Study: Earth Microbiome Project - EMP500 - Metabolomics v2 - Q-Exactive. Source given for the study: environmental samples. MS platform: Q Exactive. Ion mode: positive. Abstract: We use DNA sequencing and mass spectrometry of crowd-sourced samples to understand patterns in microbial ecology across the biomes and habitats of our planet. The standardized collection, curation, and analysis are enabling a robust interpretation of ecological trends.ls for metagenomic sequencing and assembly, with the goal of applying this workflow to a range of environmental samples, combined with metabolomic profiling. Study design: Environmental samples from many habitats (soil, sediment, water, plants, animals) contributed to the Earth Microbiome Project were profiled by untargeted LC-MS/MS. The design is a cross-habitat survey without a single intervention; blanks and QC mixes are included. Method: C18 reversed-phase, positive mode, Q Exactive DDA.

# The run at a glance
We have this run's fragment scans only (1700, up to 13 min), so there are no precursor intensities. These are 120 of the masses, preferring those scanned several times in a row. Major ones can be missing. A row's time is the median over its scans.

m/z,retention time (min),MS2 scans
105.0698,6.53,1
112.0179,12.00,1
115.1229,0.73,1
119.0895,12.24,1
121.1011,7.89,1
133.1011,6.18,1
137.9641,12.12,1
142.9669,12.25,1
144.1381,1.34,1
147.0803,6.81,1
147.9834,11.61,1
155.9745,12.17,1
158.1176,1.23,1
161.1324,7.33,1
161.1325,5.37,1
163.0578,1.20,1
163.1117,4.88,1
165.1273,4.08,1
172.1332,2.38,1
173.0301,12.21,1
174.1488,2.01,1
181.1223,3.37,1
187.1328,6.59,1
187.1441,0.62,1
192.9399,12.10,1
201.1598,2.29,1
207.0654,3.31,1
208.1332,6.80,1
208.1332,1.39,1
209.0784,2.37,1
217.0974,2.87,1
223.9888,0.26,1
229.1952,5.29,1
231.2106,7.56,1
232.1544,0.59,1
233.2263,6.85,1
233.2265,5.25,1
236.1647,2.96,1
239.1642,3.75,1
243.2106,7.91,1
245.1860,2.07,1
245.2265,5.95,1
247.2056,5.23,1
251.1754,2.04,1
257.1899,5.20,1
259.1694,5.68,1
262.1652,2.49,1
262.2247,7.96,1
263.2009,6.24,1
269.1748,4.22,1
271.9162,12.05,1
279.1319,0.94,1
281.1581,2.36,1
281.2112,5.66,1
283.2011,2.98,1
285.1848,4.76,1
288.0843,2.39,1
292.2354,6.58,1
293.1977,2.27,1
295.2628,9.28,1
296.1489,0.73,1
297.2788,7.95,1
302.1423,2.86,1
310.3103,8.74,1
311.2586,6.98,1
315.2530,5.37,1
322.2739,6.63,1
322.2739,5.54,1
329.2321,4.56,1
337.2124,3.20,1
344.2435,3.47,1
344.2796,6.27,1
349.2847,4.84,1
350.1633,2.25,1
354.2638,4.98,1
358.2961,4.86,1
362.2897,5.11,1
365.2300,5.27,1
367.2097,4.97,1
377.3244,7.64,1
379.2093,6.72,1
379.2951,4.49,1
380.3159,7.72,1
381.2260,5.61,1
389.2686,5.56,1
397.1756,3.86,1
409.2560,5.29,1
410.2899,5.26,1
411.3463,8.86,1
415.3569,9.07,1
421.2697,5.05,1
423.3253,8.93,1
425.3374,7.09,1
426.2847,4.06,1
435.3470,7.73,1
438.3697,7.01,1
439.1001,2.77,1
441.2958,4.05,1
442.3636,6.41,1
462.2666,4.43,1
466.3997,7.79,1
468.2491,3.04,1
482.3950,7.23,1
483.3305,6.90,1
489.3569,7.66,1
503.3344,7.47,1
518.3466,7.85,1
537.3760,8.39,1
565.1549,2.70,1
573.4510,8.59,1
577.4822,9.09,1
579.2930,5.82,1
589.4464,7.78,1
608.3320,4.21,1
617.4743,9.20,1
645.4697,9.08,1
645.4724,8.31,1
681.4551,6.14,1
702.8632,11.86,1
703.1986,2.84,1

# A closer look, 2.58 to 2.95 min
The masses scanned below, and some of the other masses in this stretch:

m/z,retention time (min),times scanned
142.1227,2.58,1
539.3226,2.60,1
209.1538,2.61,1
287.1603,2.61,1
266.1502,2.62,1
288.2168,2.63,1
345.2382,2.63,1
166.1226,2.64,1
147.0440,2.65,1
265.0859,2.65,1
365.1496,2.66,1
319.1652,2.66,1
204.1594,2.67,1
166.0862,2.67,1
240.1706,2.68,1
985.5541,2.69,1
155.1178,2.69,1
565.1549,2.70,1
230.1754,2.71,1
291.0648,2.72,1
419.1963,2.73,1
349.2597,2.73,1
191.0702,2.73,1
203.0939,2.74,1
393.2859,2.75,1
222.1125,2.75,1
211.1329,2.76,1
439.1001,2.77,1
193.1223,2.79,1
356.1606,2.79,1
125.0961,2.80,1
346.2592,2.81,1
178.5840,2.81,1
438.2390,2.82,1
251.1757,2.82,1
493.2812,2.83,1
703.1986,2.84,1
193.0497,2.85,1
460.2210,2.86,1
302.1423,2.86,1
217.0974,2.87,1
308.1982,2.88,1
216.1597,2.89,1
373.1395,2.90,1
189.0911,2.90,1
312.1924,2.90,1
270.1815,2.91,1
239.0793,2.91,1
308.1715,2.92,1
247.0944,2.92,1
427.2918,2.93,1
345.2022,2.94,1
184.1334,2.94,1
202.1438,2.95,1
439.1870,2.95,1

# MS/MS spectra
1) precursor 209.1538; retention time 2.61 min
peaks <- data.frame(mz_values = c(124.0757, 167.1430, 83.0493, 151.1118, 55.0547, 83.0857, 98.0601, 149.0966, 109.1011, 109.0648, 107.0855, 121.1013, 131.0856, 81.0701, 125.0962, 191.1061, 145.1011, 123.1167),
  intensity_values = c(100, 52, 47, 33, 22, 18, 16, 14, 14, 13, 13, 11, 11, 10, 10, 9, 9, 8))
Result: Composition C13H21O2+; not identified further.
Annotated peaks: 55.0547: C4H7+; 81.0701: C6H9+; 83.0493: C5H7O+; 83.0857: C6H11+; 107.0855: C8H11+; 109.0648: C7H9O+; 109.1011: C8H13+; 123.1167: C9H15+; 125.0962: C8H13O+; 131.0856: C10H11+; 145.1011: C11H13+; 149.0966: C10H13O+; 151.1118: C10H15O+; 167.1430: C11H19O+

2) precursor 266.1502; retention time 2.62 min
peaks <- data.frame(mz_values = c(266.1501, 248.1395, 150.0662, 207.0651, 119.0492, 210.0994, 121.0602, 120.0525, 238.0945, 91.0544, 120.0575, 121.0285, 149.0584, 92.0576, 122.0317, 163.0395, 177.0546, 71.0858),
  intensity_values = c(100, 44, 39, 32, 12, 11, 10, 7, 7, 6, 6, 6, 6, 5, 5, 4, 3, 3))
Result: Neutral losses: H2O to 248.1395. Low-mass fragments fit 91.0544 C7H7+, 71.0858 C5H11+.

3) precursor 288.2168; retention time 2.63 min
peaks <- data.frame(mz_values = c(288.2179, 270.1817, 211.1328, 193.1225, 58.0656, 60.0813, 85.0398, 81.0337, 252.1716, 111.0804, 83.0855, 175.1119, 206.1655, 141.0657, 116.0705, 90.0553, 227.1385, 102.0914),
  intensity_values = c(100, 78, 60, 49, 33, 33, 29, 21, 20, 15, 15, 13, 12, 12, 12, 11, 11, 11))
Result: Ion formula probably C15H30NO4+.
Annotated peaks: 58.0656: C3H8N+; 60.0813: C3H10N+; 81.0337: C5H5O+; 83.0855: C6H11+; 90.0553: C3H8NO2+; 102.0914: C5H12NO+; 111.0804: C7H11O+; 116.0705: C5H10NO2+; 175.1119: C12H15O+; 193.1225: C12H17O2+; 206.1655: C14H22O+•; 211.1328: C12H19O3+; 252.1716: C15H24O3+•; 288.2179: C15H30NO4+ precursor

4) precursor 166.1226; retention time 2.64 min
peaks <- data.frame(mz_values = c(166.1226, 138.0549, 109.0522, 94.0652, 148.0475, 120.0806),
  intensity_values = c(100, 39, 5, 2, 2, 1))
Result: Composition C10H16NO+; not identified further.

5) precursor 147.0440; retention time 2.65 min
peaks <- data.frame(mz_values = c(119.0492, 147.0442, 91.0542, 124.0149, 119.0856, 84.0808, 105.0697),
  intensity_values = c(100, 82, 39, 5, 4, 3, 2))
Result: Composition C9H7O2+; not identified further.
Annotated peaks: 91.0542: C7H7+; 119.0492: C8H7O+; 147.0442: C9H7O2+ precursor

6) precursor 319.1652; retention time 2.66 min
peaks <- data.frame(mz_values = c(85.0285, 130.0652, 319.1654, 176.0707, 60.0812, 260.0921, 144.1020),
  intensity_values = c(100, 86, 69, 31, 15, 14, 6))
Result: Tentatively C[N+](C)(C)CC(CC(=O)[O-])OC(=O)Cc1c[nH]c2ccccc12 (C17H22N2O4, [M+H]+).
Possible structures for C17H22N2O4 [M+H]+ (probability): 0.62 C[N+](C)(C)CC(CC(=O)[O-])OC(=O)Cc1c[nH]c2ccccc12; 0.38 something else
Annotated peaks: 60.0812: C3H10N+; 85.0285: C4H5O2+; 130.0652: C9H8N+; 144.1020: C7H14NO2+; 176.0707: C10H10NO2+; 260.0921: C14H14NO4+; 319.1654: C17H23N2O4+ precursor

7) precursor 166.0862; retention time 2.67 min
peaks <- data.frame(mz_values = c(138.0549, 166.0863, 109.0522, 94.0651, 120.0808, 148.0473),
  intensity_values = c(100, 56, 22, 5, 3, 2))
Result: Likely formula C9H11NO2 ([M+H]+, ion C9H12NO2+).
Possible structures for C9H11NO2 [M+H]+ (probability): 0.13 benzocaine, CCOC(=O)c1ccc(N)cc1; 0.05 Ethyl 3-aminobenzoate, CCOC(=O)c1cccc(N)c1; 0.82 something else
Annotated peaks: 94.0651: C6H8N+; 109.0522: C6H7NO+•; 138.0549: C7H8NO2+; 166.0863: C9H12NO2+ precursor

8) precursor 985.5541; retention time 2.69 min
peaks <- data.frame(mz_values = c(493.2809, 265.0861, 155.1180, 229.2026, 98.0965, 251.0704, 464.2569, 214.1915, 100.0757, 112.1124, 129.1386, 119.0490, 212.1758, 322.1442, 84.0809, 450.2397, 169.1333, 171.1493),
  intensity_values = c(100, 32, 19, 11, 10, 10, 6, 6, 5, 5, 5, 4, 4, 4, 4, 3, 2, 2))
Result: Ion formula probably C56H73N8O8+.
Annotated peaks: 98.0965: C6H12N+; 100.0757: C5H10NO+; 112.1124: C7H14N+; 119.0490: C8H7O+; 129.1386: C7H17N2+; 155.1180: C8H15N2O+; 214.1915: C11H24N3O+; 229.2026: C11H25N4O+; 251.0704: C16H11O3+; 265.0861: C17H13O3+

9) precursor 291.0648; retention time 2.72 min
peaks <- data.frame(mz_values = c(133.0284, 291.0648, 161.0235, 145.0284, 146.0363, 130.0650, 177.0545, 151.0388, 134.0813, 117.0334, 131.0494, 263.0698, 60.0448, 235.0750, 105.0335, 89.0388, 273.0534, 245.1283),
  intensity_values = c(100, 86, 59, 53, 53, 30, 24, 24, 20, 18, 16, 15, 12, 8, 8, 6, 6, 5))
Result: Likely calcium adduct ion: CaC12H15N2O4+.

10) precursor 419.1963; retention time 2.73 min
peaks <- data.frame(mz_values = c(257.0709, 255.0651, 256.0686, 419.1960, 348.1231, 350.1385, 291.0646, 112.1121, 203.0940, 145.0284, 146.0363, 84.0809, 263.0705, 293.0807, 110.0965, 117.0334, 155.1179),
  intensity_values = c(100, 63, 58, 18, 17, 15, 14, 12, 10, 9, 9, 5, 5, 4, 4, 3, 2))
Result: Ion formula probably C25H27N2O4+. Another ion of the same compound would help confirm this.
Annotated peaks: 84.0809: C5H10N+; 112.1121: C7H14N+; 145.0284: C9H5O2+; 203.0940: C12H13NO2+•; 255.0651: C15H11O4+; 257.0709: C17H9N2O+; 263.0705: C17H11O3+; 291.0646: C18H11O4+; 293.0807: C18H13O4+; 348.1231: C21H18NO4+; 350.1385: C21H20NO4+; 419.1960: C25H27N2O4+ precursor

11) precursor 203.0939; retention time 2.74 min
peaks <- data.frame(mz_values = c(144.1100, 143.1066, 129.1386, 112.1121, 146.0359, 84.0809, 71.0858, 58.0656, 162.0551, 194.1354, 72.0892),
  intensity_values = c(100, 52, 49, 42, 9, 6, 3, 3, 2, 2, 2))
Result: Low-mass fragments fit 112.1121 C7H14N+, 84.0809 C5H10N+.

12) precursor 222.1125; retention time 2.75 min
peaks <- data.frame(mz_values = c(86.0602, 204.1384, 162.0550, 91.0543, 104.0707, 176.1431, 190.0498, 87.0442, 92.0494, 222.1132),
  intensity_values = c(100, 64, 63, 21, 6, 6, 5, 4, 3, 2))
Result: Likely 4-[(2-phenylacetyl)amino]butanoic acid, O=C(O)CCCNC(=O)Cc1ccccc1 (C12H15NO3, [M+H]+). Class: Carboxylic acids and derivatives.
Possible structures for C12H15NO3 [M+H]+ (probability): 0.82 4-[(2-phenylacetyl)amino]butanoic acid, O=C(O)CCCNC(=O)Cc1ccccc1; 0.18 something else
Annotated peaks: 86.0602: C4H8NO+; 91.0543: C7H7+ benzyl/tropylium; 104.0707: C4H10NO2+; 162.0550: C9H8NO2+; 222.1132: C12H16NO3+ precursor

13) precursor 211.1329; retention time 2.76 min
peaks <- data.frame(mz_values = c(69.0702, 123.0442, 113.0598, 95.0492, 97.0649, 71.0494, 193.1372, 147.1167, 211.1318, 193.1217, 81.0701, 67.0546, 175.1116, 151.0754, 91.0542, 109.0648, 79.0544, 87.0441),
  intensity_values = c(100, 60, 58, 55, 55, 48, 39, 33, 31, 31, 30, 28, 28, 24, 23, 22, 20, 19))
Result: The ion is best explained as C12H19O3+.
Annotated peaks: 67.0546: C5H7+; 69.0702: C5H9+; 71.0494: C4H7O+; 79.0544: C6H7+; 81.0701: C6H9+; 87.0441: C4H7O2+; 91.0542: C7H7+; 95.0492: C6H7O+; 97.0649: C6H9O+; 109.0648: C7H9O+; 113.0598: C6H9O2+; 123.0442: C7H7O2+; 147.1167: C11H15+; 151.0754: C9H11O2+; 175.1116: C12H15O+; 193.1217: C12H17O2+; 211.1318: C12H19O3+ precursor

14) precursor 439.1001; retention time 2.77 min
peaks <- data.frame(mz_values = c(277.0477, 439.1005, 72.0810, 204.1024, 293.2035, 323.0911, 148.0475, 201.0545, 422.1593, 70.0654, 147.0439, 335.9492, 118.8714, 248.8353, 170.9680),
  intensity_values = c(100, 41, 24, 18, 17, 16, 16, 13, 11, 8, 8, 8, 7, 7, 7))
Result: Likely formula C21H20O9 ([M+Na]+, ion C21H20NaO9+).
Possible structures for C21H20O9 [M+Na]+ (probability): 0.23 Daidzin, O=c1c(-c2ccc(O)cc2)coc2cc(OC3OC(CO)C(O)C(O)C3O)ccc12; 0.77 something else
Annotated peaks: 147.0439: C9H7O2+; 201.0545: C12H9O3+; 277.0477: C15H10NaO4+; 323.0911: C19H15O5+; 439.1005: C21H20NaO9+ precursor

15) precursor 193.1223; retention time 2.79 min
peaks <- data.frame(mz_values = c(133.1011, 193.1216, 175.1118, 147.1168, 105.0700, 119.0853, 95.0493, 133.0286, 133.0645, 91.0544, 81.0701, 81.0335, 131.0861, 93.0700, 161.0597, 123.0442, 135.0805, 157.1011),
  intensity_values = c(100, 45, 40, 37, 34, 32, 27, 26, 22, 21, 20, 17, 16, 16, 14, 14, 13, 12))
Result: Composition C12H17O2+; not identified further.
Annotated peaks: 81.0335: C5H5O+; 81.0701: C6H9+; 91.0544: C7H7+; 93.0700: C7H9+; 95.0493: C6H7O+; 105.0700: C8H9+; 119.0853: C9H11+; 123.0442: C7H7O2+; 131.0861: C10H11+; 133.0645: C9H9O+; 135.0805: C9H11O+; 147.1168: C11H15+; 157.1011: C12H13+; 175.1118: C12H15O+; 193.1216: C12H17O2+ precursor

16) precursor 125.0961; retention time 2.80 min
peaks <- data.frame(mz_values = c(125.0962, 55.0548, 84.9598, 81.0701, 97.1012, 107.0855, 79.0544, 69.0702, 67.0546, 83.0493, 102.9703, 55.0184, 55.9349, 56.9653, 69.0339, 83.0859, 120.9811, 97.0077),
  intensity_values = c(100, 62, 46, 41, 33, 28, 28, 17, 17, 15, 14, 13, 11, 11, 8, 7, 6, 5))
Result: Likely formula C8H12O ([M+H]+, ion C8H13O+).
Annotated peaks: 55.0184: C3H3O+; 55.0548: C4H7+; 67.0546: C5H7+; 69.0339: C4H5O+; 69.0702: C5H9+; 79.0544: C6H7+; 81.0701: C6H9+; 83.0493: C5H7O+; 83.0859: C6H11+; 97.1012: C7H13+; 107.0855: C8H11+; 125.0962: C8H13O+ precursor

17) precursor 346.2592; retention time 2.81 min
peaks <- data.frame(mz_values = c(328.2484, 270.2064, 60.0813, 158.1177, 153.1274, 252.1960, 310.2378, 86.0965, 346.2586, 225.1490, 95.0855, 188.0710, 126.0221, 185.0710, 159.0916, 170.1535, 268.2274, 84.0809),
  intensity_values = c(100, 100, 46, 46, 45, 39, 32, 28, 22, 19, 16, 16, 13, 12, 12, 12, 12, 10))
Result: Likely formula C18H35NO5 ([M+H]+, ion C18H36NO5+).
Possible structures for C18H35NO5 [M+H]+ (probability): 0.05 CC1CCCC(C)(O)CCCN(C)C(C)C(O)C(C)(O)COC1=O; 0.03 CC1CNC(C)C(O)C(C)(O)COC(=O)C(C)CCCC(C)(O)C1; 0.03 CCC1OC(=O)C(C)CCCC(C)(O)CCCNC(C)C(O)C1O; 0.89 something else
Annotated peaks: 60.0813: C3H10N+; 84.0809: C5H10N+; 86.0965: C5H12N+; 95.0855: C7H11+; 153.1274: C10H17O+; 158.1177: C8H16NO2+; 170.1535: C10H20NO+; 252.1960: C15H26NO2+; 268.2274: C16H30NO2+; 270.2064: C15H28NO3+; 310.2378: C18H32NO3+; 328.2484: C18H34NO4+; 346.2586: C18H36NO5+ precursor

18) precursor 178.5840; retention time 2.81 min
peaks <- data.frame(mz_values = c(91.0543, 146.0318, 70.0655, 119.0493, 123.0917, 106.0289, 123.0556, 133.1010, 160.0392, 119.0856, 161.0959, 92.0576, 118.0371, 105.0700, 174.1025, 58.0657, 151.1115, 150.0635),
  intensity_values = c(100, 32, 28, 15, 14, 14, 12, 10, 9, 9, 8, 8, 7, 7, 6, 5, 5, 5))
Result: No confident match or formula.

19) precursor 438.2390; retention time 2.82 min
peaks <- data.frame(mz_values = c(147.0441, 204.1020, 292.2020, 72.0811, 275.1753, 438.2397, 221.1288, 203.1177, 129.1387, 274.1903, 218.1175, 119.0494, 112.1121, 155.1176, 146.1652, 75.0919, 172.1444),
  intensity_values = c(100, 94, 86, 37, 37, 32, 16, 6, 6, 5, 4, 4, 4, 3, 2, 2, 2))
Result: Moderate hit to Dicoumaroyl Spermidine, c1cc(C=CC(=O)NCCCCNCCCNC(=O)C=Cc2ccc(O)cc2)ccc1O; C25H31N3O4 as [M+H]+. The formula is firmer than the structure.
Annotated peaks: 72.0811: C4H10N+; 119.0494: C8H7O+; 129.1387: C7H17N2+; 146.1652: C7H20N3+; 147.0441: C9H7O2+; 172.1444: C8H18N3O+; 203.1177: C12H15N2O+; 204.1020: C12H14NO2+; 221.1288: C12H17N2O2+; 274.1903: C16H24N3O+; 275.1753: C16H23N2O2+; 292.2020: C16H26N3O2+; 438.2397: C25H32N3O4+ precursor

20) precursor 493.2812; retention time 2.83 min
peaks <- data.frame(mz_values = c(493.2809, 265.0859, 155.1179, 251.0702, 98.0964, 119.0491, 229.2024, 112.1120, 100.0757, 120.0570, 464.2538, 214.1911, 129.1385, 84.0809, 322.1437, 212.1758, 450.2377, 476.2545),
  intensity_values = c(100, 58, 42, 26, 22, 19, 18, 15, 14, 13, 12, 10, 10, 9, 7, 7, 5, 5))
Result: [M+H]+ of C28H36N4O4; a weak lead is O=C1C2c3cc(ccc3OC2c2ccc(O)cc2)C2CC(O)=NCCCN1CCCCNCCCN2 or something close to it. Class: 2-arylbenzofuran flavonoids.
Possible structures for C28H36N4O4 [M+H]+ (probability): 0.35 O=C1C2c3cc(ccc3OC2c2ccc(O)cc2)C2CC(O)=NCCCN1CCCCNCCCN2; 0.12 O=C1CC2NCCCNCCCCN(CCCN1)C(=O)C=Cc1ccc(O)c(c1)Oc1ccc2cc1; 0.11 O=C1CC2NCCCNCCCCN(CCCN1)C(=O)C1c3c(cccc32)OC1c1ccc(O)cc1; 0.06 O=C1CC2NCCCCNCCCN(CCCN1)C(=O)C1c3cc2ccc3OC1c1ccc(O)cc1; 0.36 something else
Annotated peaks: 84.0809: C5H10N+; 98.0964: C6H12N+; 100.0757: C5H10NO+; 112.1120: C7H14N+; 119.0491: C8H7O+; 120.0570: C8H8O+•; 129.1385: C7H17N2+; 155.1179: C8H15N2O+; 212.1758: C11H22N3O+; 214.1911: C11H24N3O+; 229.2024: C11H25N4O+; 251.0702: C16H11O3+; 265.0859: C17H13O3+; 322.1437: C20H20NO3+; 450.2377: C26H32N3O4+; 464.2538: C27H34N3O4+; 476.2545: C28H34N3O4+; 493.2809: C28H37N4O4+ precursor

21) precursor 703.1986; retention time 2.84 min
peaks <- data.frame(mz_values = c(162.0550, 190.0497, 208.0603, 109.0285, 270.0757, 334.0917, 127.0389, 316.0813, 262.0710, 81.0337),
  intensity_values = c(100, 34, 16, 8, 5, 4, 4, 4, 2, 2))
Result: Low-mass fragments fit 109.0285 C6H5O2+. Formula candidates: C32H35N2O16+, score 0.33.

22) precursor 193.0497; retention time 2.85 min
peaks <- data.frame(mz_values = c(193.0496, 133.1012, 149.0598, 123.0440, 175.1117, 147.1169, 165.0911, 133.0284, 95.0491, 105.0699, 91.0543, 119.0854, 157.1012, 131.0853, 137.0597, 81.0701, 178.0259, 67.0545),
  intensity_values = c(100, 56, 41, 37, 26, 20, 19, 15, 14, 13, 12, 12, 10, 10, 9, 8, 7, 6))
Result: Composition C10H9O4+; not identified further.

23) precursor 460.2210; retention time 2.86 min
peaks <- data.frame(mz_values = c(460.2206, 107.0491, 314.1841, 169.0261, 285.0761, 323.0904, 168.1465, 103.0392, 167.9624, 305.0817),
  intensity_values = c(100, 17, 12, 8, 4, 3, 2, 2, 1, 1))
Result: Elutes with scan 19, and the two masses fit one molecule, C25H31N3O4, as [M+H]+ there and [M+Na]+ here. Tentatively Dicoumaroyl Spermidine, O=C(C=Cc1ccc(O)cc1)NCCCCNCCCNC(=O)C=Cc1ccc(O)cc1 (C25H31N3O4, [M+Na]+). Another ion of the same compound would help confirm this.
Annotated peaks: 103.0392: C4H7O3+; 107.0491: C7H7O+; 168.1465: C7H19N3Na+; 169.0261: C9H6NaO2+; 285.0761: C17H12NNaO2+•; 305.0817: C19H13O4+; 314.1841: C16H25N3NaO2+; 460.2206: C25H31N3NaO4+ precursor

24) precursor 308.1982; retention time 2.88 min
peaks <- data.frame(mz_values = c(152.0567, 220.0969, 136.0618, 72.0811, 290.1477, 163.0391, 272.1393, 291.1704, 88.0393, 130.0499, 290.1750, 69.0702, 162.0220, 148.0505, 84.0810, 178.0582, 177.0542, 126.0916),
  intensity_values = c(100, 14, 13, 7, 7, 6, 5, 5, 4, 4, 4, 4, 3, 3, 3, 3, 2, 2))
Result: Low-mass fragments fit 72.0811 C4H10N+.

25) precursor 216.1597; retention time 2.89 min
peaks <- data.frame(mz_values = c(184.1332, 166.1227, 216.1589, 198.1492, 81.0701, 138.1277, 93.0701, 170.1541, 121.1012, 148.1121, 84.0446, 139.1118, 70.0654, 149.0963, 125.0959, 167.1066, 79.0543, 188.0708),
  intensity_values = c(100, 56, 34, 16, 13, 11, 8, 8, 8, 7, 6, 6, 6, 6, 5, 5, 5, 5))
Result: Likely formula C11H21NO3 ([M+H]+, ion C11H22NO3+).
Annotated peaks: 70.0654: C4H8N+; 79.0543: C6H7+; 81.0701: C6H9+; 84.0446: C4H6NO+; 93.0701: C7H9+; 125.0959: C8H13O+; 138.1277: C9H16N+; 139.1118: C9H15O+; 148.1121: C10H14N+; 149.0963: C10H13O+; 166.1227: C10H16NO+; 167.1066: C10H15O2+; 170.1541: C10H20NO+; 184.1332: C10H18NO2+; 198.1492: C11H20NO2+; 216.1589: C11H22NO3+ precursor

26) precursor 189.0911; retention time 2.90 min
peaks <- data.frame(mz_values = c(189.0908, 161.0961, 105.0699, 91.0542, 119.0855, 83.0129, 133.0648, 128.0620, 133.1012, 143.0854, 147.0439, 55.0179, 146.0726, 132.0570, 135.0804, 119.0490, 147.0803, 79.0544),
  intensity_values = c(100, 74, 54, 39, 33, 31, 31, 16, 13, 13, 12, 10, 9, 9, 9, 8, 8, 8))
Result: Composition C12H13O2+; not identified further.
Annotated peaks: 55.0179: C3H3O+; 79.0544: C6H7+; 83.0129: C4H3O2+; 91.0542: C7H7+; 105.0699: C8H9+; 119.0490: C8H7O+; 119.0855: C9H11+; 128.0620: C10H8+•; 132.0570: C9H8O+•; 133.0648: C9H9O+; 135.0804: C9H11O+; 143.0854: C11H11+; 146.0726: C10H10O+•; 147.0439: C9H7O2+; 147.0803: C10H11O+; 161.0961: C11H13O+; 189.0908: C12H13O2+ precursor

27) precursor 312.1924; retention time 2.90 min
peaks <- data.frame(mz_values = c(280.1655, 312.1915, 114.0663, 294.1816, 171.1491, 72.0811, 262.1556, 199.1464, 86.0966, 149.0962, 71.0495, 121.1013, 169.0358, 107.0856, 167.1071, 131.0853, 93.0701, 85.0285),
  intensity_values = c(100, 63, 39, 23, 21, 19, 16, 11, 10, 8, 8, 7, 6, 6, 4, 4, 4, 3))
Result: Ion formula probably C15H26N3O4+.
Annotated peaks: 71.0495: C4H7O+; 72.0811: C4H10N+; 86.0966: C5H12N+; 107.0856: C8H11+; 114.0663: C4H8N3O+; 131.0853: C10H11+; 149.0962: C10H13O+; 167.1071: C10H15O2+; 171.1491: C9H19N2O+; 262.1556: C14H20N3O2+; 280.1655: C14H22N3O3+; 294.1816: C15H24N3O3+; 312.1915: C15H26N3O4+ precursor

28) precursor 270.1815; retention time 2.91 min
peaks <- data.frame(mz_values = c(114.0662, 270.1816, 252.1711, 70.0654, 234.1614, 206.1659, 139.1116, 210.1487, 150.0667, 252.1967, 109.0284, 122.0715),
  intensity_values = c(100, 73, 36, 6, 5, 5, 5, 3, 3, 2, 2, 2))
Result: Likely formula C13H23N3O3 ([M+H]+, ion C13H24N3O3+).
Annotated peaks: 70.0654: C4H8N+; 114.0662: C4H8N3O+; 139.1116: C9H15O+; 206.1659: C12H20N3+; 252.1711: C13H22N3O2+; 270.1816: C13H24N3O3+ precursor

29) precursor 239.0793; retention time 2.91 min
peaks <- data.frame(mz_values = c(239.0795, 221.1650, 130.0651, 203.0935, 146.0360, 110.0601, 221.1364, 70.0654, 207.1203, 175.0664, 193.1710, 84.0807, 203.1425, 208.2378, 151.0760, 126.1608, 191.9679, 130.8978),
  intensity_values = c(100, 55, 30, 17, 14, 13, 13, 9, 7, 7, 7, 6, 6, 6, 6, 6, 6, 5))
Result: Composition C12H12N2NaO2+; not identified further. Another ion of the same compound would help confirm this.

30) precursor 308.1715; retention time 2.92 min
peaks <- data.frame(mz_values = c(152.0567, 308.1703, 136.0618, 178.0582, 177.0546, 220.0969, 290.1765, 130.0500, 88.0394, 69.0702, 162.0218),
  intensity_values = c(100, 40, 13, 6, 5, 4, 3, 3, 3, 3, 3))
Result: Ion formula probably C14H22N5O3+. Another ion of the same compound would help confirm this.
Annotated peaks: 136.0618: C5H6N5+; 152.0567: C5H6N5O+; 177.0546: C10H9O3+; 308.1703: C14H22N5O3+ precursor

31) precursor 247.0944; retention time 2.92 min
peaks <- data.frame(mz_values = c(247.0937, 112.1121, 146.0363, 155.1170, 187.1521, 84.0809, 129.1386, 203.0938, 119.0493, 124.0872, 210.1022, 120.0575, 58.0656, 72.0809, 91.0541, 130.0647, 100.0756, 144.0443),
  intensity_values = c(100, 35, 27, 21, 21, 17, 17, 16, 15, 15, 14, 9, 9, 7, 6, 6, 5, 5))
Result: Low-mass fragments fit 130.0647 C9H8N+, 124.0872 C6H10N3+, 112.1121 C7H14N+, 100.0756 C5H10NO+, 91.0541 C7H7+, 84.0809 C5H10N+, 72.0809 C4H10N+, 58.0656 C3H8N+.

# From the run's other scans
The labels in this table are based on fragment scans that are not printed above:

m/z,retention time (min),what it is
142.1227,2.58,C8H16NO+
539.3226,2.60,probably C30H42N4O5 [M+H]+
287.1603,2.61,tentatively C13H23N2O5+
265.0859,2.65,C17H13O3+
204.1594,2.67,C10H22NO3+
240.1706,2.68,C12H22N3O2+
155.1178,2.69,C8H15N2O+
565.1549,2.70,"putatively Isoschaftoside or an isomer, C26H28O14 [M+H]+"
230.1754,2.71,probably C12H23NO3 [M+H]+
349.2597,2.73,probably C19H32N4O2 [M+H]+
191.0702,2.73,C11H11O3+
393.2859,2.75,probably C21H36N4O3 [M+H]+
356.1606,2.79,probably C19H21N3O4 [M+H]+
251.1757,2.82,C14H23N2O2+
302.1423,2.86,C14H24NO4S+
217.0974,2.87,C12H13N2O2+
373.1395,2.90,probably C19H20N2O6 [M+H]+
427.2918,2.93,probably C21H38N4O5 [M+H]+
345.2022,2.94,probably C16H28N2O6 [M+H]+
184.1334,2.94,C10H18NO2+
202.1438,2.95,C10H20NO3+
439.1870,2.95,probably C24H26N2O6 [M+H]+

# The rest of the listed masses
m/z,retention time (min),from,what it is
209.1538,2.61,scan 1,C13H21O2+
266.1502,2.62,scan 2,unlabelled
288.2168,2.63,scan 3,tentatively C15H30NO4+
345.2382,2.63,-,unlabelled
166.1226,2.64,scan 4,probably C10H16NO+
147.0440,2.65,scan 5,C9H7O2+
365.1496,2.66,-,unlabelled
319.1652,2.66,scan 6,"tentatively C[N+](C)(C)CC(CC(=O)[O-])OC(=O)Cc1c[nH]c2ccccc12, C17H22N2O4 [M+H]+"
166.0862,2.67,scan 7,probably C9H11NO2 [M+H]+
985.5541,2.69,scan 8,tentatively C56H73N8O8+
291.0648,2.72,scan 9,probably a calcium adduct ion
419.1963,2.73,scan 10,tentatively C25H27N2O4+
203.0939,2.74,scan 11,unlabelled
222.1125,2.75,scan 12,"likely 4-[(2-phenylacetyl)amino]butanoic acid, C12H15NO3 [M+H]+"
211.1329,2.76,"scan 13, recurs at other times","C12H19O3+ (perhaps background, or a peak's tail)"
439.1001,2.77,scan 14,probably C21H20O9 [M+Na]+
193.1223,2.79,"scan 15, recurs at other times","C12H17O2+ (perhaps background, or a peak's tail)"
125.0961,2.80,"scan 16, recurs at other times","probably C8H12O [M+H]+ (perhaps background, or a peak's tail)"
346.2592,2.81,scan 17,probably C18H35NO5 [M+H]+
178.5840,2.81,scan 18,unlabelled
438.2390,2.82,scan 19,"tentatively Dicoumaroyl Spermidine or an isomer, C25H31N3O4 [M+H]+"
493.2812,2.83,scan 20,"tentatively O=C1C2c3cc(ccc3OC2c2ccc(O)cc2)C2CC(O)=NCCCN1CCCCNCCCN2 or an isomer, C28H36N4O4 [M+H]+"
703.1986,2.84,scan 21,unlabelled
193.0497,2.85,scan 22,probably C10H9O4+
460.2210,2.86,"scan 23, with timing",probably [M+Na]+ of the molecule that gives 438.2390 (tentatively Dicoumaroyl Spermidine or an isomer)
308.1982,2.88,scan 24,unlabelled
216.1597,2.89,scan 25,probably C11H21NO3 [M+H]+
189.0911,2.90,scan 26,C12H13O2+
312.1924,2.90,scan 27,tentatively C15H26N3O4+
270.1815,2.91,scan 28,probably C13H23N3O3 [M+H]+
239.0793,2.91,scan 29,probably C12H12N2NaO2+
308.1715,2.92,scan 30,tentatively C14H22N5O3+
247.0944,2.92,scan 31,unlabelled

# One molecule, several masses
- At 2.82 min, 2 masses probably come from one molecule, tentatively Dicoumaroyl Spermidine or an isomer (C25H31N3O4): 438.2390 [M+H]+ and 460.2210 [M+Na]+.